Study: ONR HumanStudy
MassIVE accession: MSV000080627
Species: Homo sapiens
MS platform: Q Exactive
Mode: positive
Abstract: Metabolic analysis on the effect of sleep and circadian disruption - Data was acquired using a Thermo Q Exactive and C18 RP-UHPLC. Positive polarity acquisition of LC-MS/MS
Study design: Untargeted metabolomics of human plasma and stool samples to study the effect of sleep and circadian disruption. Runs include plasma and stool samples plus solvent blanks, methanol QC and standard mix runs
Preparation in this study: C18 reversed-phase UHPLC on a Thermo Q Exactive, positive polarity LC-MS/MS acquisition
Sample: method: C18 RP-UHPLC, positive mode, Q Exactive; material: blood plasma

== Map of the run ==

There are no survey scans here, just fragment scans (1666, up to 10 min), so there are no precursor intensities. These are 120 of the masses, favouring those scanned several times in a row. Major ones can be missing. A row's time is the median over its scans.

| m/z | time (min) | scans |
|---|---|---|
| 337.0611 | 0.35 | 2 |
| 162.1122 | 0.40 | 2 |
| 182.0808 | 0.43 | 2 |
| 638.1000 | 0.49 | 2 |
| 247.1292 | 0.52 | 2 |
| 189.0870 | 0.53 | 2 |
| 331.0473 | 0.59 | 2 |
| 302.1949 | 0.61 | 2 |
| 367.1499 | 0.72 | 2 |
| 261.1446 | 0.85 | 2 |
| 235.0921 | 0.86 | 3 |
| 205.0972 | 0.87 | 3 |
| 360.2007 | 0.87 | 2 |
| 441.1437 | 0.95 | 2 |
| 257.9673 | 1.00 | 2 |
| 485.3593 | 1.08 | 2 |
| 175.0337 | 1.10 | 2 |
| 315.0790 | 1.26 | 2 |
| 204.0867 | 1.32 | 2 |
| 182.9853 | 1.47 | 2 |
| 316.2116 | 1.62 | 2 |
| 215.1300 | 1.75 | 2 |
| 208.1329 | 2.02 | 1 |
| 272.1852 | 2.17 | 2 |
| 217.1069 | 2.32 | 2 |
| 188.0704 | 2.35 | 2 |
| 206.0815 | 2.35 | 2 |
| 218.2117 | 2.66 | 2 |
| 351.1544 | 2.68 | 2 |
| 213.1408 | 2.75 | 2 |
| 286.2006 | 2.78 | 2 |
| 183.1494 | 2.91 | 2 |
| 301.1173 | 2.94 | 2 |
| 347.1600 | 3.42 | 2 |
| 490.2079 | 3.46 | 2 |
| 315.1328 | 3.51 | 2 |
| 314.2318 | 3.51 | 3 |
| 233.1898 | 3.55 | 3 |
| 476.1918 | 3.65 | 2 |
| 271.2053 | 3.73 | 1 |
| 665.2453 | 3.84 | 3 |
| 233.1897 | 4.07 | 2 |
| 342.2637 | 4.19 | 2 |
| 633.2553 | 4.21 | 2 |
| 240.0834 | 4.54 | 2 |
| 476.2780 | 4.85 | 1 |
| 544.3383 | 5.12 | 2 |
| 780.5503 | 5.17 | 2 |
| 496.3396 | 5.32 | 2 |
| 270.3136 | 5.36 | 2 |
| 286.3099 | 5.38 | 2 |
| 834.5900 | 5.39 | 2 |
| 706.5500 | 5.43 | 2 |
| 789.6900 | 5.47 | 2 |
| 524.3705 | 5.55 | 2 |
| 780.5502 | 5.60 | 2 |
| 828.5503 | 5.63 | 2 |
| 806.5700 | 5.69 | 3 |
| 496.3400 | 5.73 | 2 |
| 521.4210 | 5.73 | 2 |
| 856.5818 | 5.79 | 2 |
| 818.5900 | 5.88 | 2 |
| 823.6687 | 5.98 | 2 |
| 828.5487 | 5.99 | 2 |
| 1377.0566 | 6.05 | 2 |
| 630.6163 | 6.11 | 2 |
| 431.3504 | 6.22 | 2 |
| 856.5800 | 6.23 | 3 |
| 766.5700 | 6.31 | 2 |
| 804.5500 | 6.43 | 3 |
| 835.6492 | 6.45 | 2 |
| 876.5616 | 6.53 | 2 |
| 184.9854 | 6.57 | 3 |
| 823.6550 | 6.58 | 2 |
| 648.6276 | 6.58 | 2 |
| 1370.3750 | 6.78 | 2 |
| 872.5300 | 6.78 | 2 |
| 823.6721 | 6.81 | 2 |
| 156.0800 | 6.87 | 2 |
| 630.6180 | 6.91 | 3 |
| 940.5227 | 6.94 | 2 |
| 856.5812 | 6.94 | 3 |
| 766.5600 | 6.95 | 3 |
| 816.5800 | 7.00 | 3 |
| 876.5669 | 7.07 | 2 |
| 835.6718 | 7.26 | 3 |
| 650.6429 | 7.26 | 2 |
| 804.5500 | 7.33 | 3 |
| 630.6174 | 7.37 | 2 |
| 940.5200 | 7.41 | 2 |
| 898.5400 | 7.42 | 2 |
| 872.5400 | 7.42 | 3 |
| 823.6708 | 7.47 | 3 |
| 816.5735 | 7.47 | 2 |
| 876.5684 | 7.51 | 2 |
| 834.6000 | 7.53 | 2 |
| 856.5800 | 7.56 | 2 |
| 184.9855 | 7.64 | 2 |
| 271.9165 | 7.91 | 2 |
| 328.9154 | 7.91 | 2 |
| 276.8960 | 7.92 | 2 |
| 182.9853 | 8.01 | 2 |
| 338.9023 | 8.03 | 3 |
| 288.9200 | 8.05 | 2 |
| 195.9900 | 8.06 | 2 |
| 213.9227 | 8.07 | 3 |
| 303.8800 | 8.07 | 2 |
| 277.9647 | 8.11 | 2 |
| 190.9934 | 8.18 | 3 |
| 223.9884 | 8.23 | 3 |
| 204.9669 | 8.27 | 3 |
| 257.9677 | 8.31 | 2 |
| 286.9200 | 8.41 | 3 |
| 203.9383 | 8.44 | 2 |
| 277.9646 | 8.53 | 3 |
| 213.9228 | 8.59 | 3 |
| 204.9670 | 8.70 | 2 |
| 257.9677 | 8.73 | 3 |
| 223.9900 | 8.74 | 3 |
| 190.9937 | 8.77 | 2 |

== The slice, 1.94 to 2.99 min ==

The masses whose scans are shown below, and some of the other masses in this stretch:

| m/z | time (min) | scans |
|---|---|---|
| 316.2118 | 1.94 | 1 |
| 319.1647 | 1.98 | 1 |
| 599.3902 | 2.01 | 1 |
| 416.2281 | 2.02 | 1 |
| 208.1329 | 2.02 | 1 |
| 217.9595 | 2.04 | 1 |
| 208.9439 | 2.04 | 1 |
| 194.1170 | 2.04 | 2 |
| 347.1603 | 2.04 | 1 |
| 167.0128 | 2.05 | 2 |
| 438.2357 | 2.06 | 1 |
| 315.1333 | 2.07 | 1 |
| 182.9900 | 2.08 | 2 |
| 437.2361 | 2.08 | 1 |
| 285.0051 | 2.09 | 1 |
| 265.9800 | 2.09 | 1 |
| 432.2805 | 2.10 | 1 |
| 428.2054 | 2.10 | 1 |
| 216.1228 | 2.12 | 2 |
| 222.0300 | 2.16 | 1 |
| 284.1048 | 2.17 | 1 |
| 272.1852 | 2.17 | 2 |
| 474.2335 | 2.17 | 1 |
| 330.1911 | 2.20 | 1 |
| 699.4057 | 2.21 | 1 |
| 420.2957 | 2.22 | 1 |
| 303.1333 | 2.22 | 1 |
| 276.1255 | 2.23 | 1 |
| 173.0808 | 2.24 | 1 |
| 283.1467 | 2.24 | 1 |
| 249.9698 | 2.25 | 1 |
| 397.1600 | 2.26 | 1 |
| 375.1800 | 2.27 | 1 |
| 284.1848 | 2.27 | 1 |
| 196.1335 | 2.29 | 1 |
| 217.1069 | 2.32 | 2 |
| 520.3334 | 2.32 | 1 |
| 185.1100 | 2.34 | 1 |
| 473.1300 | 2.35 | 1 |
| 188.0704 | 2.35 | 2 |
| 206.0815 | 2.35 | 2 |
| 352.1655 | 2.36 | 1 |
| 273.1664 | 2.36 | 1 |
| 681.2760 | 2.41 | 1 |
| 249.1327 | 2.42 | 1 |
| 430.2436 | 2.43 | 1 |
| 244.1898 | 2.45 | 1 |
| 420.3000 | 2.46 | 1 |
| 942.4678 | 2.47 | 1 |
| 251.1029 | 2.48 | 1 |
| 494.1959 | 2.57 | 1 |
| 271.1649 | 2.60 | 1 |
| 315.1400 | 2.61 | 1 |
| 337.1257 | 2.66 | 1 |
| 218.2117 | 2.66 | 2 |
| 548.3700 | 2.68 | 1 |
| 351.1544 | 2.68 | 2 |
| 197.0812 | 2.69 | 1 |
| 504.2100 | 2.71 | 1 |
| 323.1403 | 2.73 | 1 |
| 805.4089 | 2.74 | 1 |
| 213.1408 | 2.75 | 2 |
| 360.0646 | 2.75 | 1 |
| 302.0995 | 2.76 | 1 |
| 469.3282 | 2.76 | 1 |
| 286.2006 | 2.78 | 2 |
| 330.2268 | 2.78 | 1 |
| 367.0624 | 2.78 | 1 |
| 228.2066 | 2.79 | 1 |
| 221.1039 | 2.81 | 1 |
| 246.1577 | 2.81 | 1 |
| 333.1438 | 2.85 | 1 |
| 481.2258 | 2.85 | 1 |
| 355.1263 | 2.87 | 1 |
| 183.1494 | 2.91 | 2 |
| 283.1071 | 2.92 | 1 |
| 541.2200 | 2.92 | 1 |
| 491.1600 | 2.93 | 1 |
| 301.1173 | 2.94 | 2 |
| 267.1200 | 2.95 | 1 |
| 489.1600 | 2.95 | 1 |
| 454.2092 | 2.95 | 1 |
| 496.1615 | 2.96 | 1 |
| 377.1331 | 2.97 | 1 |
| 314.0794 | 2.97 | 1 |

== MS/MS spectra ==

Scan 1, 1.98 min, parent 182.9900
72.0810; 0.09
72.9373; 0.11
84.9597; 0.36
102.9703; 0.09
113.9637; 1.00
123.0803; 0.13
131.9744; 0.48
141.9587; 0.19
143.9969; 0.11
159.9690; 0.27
Reads as inorganic or metal-containing ion. (p = 0.80)

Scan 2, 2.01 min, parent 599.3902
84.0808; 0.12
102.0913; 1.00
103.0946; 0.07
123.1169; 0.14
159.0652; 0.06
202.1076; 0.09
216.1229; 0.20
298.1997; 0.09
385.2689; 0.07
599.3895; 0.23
Small ions: 123.1169 C9H15+, 84.0808 C5H10N+.

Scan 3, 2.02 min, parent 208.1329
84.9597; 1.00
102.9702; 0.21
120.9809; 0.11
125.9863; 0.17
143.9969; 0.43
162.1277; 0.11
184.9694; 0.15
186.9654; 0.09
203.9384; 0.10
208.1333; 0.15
The ion is C12H18NO2+. Another ion of the same compound would help confirm this. Some main peaks are unassigned, so the spectrum may be mixed.

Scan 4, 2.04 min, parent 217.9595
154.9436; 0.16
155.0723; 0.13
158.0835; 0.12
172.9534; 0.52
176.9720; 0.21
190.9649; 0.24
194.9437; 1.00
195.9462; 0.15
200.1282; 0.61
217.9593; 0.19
Reads as inorganic or metal-containing ion. (p = 0.80)

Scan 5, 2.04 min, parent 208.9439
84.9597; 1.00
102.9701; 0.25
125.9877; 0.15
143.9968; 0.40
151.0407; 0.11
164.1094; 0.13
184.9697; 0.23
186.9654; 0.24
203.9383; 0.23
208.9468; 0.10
Reads as inorganic or metal-containing ion. (p = 0.80)

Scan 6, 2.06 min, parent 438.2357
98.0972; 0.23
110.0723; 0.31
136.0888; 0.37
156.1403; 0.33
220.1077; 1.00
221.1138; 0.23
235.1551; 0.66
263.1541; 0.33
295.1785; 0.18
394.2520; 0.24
Mass differences fit C8H13NO5 to 235.1551. Small ions: 98.0972 C6H12N+.

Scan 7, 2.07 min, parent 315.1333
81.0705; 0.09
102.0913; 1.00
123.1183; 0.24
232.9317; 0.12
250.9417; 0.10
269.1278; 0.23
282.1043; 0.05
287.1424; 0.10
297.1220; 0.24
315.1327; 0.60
Tentative composition C17H19N2O4+. The call may need more than this one scan. (p = 0.54).
Structure candidates for C17H18N2O4 [M+H]+, most likely first:
- C=CC1=C(C)C(=O)NC1=Cc1[nH]c(C=O)c(CCC(=O)O)c1C (0.08)
- C=CC1=C(C)C(=Cc2[nH]c(C=O)c(CCC(=O)O)c2C)NC1=O (0.04)
- other (0.88)
Assigned peaks:
- 81.0705 = C6H9+
- 102.0913 = C5H12NO+
- 269.1278 = C16H17N2O2+ loss of CH2O2
- 297.1220 = C17H17N2O3+ loss of H2O
- 315.1327 = precursor

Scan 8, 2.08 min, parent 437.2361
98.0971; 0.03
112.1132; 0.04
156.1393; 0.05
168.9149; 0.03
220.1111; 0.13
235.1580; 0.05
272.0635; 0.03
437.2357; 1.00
The ion is C18H38NaO10+. Another ion of the same compound would help confirm this.

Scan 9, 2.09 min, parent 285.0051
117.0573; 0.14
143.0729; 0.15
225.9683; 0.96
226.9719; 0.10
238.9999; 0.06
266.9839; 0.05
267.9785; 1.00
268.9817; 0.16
Tentative composition C11H12BrN2O2+. The selected precursor is its M+2 isotope peak.

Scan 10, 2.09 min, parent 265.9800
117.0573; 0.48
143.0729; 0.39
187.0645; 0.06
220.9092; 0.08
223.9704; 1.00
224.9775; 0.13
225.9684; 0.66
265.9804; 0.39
Tentative composition C11H9BrNO2+. (p = 0.63).
Assigned peaks:
- 117.0573 = C8H7N+•
- 143.0729 = C10H9N+•
- 223.9704 = C9H7BrNO+ loss of C2H2O
- 224.9775 = C9H8BrNO+•
- 265.9804 = precursor

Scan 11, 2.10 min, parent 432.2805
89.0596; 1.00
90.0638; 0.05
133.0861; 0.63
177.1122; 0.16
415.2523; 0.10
[M+NH4]+ of C18H38O10, probably Nonaethylene glycol, OCCOCCOCCOCCOCCOCCOCCOCCOCCO. (p = 0.88). Likely class: Organooxygen compounds.
Structure candidates for C18H38O10 [M+NH4]+, most likely first:
- Nonaethylene glycol, OCCOCCOCCOCCOCCOCCOCCOCCOCCO (0.88)
- other (0.12)
Assigned peaks:
- 89.0596 = C4H9O2+
- 133.0861 = C6H13O3+
- 177.1122 = C8H17O4+
- 415.2523 = C18H39O10+ loss of NH3

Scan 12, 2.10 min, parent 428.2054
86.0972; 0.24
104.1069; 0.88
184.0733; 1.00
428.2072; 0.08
Probably LPC 9:1;O2, C17H34NO9P, as [M+H]+. (p = 0.77).
Assigned peaks:
- 86.0972 = C5H12N+
- 104.1069 = C5H14NO+
- 184.0733 = C5H15NO4P+
- 428.2072 = precursor

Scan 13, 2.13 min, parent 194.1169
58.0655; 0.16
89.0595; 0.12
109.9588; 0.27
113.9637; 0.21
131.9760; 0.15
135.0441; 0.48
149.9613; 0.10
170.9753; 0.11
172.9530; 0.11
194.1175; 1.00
The ion is C11H16NO2+.

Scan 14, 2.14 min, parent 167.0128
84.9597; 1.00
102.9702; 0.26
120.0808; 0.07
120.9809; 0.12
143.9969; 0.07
Reads as inorganic or metal-containing ion. (p = 0.80)

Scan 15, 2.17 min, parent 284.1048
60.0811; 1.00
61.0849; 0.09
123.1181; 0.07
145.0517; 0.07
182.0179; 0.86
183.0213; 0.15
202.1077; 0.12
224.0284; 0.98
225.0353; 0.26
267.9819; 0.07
Small ions: 60.0811 C3H10N+.

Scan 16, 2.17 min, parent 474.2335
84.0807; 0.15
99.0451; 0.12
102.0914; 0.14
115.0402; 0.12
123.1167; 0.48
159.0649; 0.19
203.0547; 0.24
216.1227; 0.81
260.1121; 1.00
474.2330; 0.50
Tentative composition C22H36NO10+. (p = 0.70).
Assigned peaks:
- 84.0807 = C5H10N+
- 102.0914 = C5H12NO+
- 123.1167 = C9H15+
- 159.0649 = C7H11O4+
- 203.0547 = C8H11O6+
- 216.1227 = C10H18NO4+
- 260.1121 = C11H18NO6+
- 474.2330 = precursor

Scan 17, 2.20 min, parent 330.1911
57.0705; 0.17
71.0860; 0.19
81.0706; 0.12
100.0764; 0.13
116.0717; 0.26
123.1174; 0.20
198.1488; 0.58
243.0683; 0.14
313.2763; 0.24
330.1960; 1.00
Mass differences fit C5H8O4 to 198.1488. Small ions: 123.1174 C9H15+, 100.0764 C5H10NO+, 81.0706 C6H9+, 71.0860 C5H11+, 57.0705 C4H9+.

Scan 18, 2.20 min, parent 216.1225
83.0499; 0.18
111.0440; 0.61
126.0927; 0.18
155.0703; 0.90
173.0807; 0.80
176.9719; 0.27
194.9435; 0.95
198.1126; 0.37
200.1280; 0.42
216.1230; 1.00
The ion is C10H18NO4+. A better scan would help confirm this. (p = 0.98).
Assigned peaks:
- 83.0499 = C5H7O+
- 111.0440 = C6H7O2+
- 155.0703 = C8H11O3+ loss of C2H7NO
- 173.0807 = C8H13O4+ loss of C2H5N
- 198.1126 = C10H16NO3+ loss of H2O
- 216.1230 = precursor

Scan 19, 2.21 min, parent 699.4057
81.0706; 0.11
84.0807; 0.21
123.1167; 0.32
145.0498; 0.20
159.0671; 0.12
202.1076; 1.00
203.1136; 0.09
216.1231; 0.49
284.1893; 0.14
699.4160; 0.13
Small ions: 123.1167 C9H15+, 84.0807 C5H10N+, 81.0706 C6H9+. Often a marker: 84.0807 (lysine or pipecolate immonium); isomers are possible.

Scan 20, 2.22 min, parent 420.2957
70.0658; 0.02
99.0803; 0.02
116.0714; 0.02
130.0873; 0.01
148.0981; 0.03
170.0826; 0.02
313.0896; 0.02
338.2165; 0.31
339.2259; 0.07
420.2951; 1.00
Formula candidates: C21H42NO7+, score 0.51. Assuming C21H42NO7+: peaks explained: 338.2165 C15H32NO7+, 99.0803 C6H11O+.

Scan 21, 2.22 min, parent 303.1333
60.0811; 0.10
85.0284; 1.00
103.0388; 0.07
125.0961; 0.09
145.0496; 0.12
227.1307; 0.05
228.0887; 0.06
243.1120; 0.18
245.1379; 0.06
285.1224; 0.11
Tentative composition C19H20NaO2+. May be an in-source fragment. (p = 0.58).
Assigned peaks:
- 85.0284 = C4H5O2+
- 125.0961 = C8H13O+

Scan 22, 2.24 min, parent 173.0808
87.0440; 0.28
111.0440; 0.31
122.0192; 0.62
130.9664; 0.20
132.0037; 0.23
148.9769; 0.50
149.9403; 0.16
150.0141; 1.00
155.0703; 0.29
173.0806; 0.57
Mass differences fit H2O to 155.0703. Small ions: 87.0440 C4H7O2+.

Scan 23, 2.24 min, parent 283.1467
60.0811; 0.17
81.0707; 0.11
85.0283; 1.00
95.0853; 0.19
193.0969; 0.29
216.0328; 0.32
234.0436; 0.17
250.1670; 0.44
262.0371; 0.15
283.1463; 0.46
Small ions: 95.0853 C7H11+, 85.0283 C4H5O2+, 81.0707 C6H9+, 60.0811 C3H10N+. Often a marker: 85.0283 (the acylcarnitine marker); isomers are possible.

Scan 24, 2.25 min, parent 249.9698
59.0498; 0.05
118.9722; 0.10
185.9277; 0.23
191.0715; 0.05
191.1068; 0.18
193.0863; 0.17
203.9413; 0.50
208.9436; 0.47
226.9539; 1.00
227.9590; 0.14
Reads as inorganic or metal-containing ion. (p = 0.80)

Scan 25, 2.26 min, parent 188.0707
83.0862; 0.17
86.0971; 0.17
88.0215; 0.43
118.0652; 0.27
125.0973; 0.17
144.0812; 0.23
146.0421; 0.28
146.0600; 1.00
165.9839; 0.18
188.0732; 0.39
The ion is C11H10NO2+.

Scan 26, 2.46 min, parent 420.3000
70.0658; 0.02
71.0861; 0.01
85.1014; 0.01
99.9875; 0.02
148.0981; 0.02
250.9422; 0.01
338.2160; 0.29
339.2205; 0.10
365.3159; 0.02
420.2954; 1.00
Small ions: 71.0861 C5H11+, 70.0658 C4H8N+.

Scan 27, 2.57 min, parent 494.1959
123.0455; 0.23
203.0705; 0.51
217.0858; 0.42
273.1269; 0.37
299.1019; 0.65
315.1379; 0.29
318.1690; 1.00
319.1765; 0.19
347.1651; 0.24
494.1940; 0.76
Not annotated.

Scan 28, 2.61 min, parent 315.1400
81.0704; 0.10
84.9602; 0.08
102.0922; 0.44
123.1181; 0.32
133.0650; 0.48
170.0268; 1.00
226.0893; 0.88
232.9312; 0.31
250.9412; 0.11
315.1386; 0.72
Small ions: 102.0922 C5H12NO+, 81.0704 C6H9+.

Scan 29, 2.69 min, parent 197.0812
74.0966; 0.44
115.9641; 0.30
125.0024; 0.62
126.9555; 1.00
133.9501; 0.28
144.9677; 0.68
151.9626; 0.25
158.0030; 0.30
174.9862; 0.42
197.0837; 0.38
Probably not a sample metabolite as such: calcium adduct ion, CaC5H16N3ONa+. (p = 0.65)

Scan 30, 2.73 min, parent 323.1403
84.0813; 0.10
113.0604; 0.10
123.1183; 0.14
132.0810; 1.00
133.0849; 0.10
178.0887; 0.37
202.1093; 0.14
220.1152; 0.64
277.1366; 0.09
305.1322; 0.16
Small ions: 132.0810 C9H10N+, 113.0604 C6H9O2+, 84.0813 C5H10N+. Formula candidates: C16H23N2O3S+, score 0.26.

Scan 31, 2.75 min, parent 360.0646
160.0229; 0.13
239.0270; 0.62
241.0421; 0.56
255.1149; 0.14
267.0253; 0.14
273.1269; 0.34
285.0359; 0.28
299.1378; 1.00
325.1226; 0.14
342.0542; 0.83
Tentative composition C16H14N3O5S+. (p = 0.80).
Assigned peaks:
- 160.0229 = C5H6NO5+
- 239.0270 = C13H7N2OS+
- 241.0421 = C13H9N2OS+
- 285.0359 = C13H7N3O5+•
- 342.0542 = C16H12N3O4S+ loss of H2O

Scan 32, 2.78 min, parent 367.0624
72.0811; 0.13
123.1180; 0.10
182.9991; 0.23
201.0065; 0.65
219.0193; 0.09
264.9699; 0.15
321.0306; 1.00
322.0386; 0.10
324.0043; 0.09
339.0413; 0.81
Small ions: 72.0811 C4H10N+.

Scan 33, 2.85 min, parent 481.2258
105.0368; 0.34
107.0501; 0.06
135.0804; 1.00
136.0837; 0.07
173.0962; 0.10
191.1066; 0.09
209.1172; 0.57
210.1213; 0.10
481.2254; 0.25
Tentative composition C25H37O7S+. (p = 0.57).
Structure candidates for C25H36O7S [M+H]+, most likely first:
- CSCC(O)COCC(O)COc1ccc(C(C)(C)c2ccc(OCC(O)CO)cc2)cc1 (in silico) (0.14)
- other (0.86)
Assigned peaks:
- 105.0368 = C4H9OS+
- 107.0501 = C7H7O+
- 135.0804 = C9H11O+
- 173.0962 = C12H13O+
- 191.1066 = C12H15O2+
- 209.1172 = C12H17O3+
- 481.2254 = precursor

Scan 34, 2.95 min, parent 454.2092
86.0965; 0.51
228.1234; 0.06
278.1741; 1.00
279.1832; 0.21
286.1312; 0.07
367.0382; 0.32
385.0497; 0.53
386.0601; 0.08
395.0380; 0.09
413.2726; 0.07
Ion C22H32NO9+, likely [M+H]+ of C22H31NO9; structure open. A better scan would help confirm this. (p = 0.82).
Structure candidates for C22H31NO9 [M+H]+, most likely first:
- O=C(O)C1OC(Oc2cc(CCCCC(=O)N3CCCCC3)ccc2O)C(O)C(O)C1O (in silico) (0.10)
- O=C(O)C1OC(Oc2ccc(CCCCC(=O)N3CCCCC3)cc2O)C(O)C(O)C1O (in silico) (0.08)
- other (0.82)
Assigned peaks:
- 86.0965 = C5H12N+
- 228.1234 = C11H18NO4+
- 278.1741 = C16H24NO3+
- 279.1832 = C16H25NO3+•

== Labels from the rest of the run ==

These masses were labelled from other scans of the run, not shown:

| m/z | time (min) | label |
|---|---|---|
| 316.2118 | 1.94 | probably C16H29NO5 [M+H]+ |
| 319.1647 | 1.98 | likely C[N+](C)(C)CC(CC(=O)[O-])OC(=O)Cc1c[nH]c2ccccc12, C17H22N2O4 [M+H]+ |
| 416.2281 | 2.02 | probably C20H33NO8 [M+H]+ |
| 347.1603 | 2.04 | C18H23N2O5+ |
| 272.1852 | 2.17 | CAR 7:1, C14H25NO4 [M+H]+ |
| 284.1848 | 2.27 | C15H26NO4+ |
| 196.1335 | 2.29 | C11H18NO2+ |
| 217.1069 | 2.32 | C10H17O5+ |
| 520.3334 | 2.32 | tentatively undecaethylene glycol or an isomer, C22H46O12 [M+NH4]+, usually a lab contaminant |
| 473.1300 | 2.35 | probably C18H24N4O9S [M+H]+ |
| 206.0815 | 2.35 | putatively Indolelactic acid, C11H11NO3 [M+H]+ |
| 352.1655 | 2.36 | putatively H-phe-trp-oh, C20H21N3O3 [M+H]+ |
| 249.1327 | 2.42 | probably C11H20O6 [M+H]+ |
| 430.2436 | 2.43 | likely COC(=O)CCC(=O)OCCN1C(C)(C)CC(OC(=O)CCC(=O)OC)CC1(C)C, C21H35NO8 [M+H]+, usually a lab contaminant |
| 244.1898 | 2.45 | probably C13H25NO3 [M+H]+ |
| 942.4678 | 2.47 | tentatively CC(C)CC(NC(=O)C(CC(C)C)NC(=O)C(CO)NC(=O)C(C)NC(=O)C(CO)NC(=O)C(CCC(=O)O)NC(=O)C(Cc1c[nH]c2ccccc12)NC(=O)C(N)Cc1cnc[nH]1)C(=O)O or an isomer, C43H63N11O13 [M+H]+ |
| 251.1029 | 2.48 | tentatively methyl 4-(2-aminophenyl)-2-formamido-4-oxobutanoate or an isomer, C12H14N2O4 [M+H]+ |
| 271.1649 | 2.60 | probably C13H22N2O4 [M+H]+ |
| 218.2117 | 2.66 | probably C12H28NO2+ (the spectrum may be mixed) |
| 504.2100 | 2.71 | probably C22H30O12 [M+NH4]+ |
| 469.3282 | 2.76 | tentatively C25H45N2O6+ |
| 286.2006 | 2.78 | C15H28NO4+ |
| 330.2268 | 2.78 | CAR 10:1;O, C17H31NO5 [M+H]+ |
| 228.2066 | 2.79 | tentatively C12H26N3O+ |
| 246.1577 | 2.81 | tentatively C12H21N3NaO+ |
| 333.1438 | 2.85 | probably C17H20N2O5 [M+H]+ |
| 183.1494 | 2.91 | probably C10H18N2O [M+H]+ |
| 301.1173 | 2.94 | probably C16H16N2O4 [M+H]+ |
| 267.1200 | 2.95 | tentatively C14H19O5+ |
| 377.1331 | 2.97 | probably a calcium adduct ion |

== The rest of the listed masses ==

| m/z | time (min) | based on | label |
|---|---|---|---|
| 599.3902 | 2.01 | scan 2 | unlabelled |
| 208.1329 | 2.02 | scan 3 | probably C12H18NO2+ (the spectrum may be mixed) |
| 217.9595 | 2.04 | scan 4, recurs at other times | probably an inorganic or metal-containing ion (perhaps background, or a peak's tail) |
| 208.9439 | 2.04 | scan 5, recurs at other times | probably an inorganic or metal-containing ion (perhaps background, or a peak's tail) |
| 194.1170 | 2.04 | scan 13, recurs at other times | probably C11H16NO2+ (perhaps background, or a peak's tail) |
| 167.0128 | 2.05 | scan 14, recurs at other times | probably an inorganic or metal-containing ion (perhaps background, or a peak's tail) |
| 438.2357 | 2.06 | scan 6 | unlabelled |
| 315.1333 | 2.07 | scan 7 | tentatively C17H19N2O4+ |
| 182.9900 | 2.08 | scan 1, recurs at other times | probably an inorganic or metal-containing ion (perhaps background, or a peak's tail) |
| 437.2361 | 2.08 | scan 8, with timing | probably [M+Na]+ of the molecule that gives 432.2805 (likely Nonaethylene glycol), usually a lab contaminant |
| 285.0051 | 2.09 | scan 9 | perhaps an isotope peak of C11H12BrN2O2+ |
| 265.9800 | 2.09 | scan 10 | tentatively C11H9BrNO2+ |
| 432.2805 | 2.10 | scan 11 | likely Nonaethylene glycol, C18H38O10 [M+NH4]+, usually a lab contaminant |
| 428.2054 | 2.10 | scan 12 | likely LPC 9:1;O2, C17H34NO9P [M+H]+ |
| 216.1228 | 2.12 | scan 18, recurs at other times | probably C10H18NO4+ (perhaps background, or a peak's tail) |
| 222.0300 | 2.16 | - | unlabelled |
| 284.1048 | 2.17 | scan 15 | unlabelled |
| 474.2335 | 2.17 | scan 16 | tentatively C22H36NO10+ |
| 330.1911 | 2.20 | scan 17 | unlabelled |
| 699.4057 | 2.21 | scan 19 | unlabelled |
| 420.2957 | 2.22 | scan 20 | unlabelled |
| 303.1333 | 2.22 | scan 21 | tentatively C19H20NaO2+ |
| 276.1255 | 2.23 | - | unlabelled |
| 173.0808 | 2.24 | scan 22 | unlabelled |
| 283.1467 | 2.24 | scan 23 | unlabelled |
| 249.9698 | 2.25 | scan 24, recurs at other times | probably an inorganic or metal-containing ion (perhaps background, or a peak's tail) |
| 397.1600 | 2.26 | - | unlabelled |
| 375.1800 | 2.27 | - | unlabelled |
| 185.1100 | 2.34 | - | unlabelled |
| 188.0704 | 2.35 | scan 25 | probably C11H10NO2+ |
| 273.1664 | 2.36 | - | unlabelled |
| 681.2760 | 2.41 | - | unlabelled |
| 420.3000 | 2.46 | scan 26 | unlabelled |
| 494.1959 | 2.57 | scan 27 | unlabelled |
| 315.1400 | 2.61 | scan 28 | unlabelled |
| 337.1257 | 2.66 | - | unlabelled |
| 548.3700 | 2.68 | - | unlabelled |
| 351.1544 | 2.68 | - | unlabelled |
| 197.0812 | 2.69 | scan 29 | probably a calcium adduct ion |
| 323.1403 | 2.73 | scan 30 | unlabelled |
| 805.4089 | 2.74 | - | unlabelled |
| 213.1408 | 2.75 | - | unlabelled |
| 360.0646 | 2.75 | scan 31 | tentatively C16H14N3O5S+ |
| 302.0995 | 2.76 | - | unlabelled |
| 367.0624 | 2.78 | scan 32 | unlabelled |
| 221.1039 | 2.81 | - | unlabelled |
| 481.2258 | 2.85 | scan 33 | tentatively C25H37O7S+ |
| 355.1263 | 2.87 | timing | probably [M+Na]+ of the molecule that gives 333.1438 (C17H20N2O5) |
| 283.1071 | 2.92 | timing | probably [M+H-H2O]+ of the molecule that gives 301.1173 (C16H16N2O4) |
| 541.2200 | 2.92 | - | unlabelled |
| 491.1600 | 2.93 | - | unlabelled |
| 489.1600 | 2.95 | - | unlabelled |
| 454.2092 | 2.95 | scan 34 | probably C22H31NO9 [M+H]+ |
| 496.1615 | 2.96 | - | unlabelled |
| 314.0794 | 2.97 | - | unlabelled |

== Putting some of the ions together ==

- At 2.10 min, 2 masses probably come from one molecule, likely Nonaethylene glycol (C18H38O10), usually a lab contaminant: 432.2805 [M+NH4]+ and 437.2361 [M+Na]+.
- At 2.85 min, 2 masses probably come from one molecule, C17H20N2O5: 333.1438 [M+H]+ and 355.1263 [M+Na]+.
- At 2.94 min, 2 masses probably come from one molecule, C16H16N2O4: 301.1173 [M+H]+ and 283.1071 [M+H-H2O]+.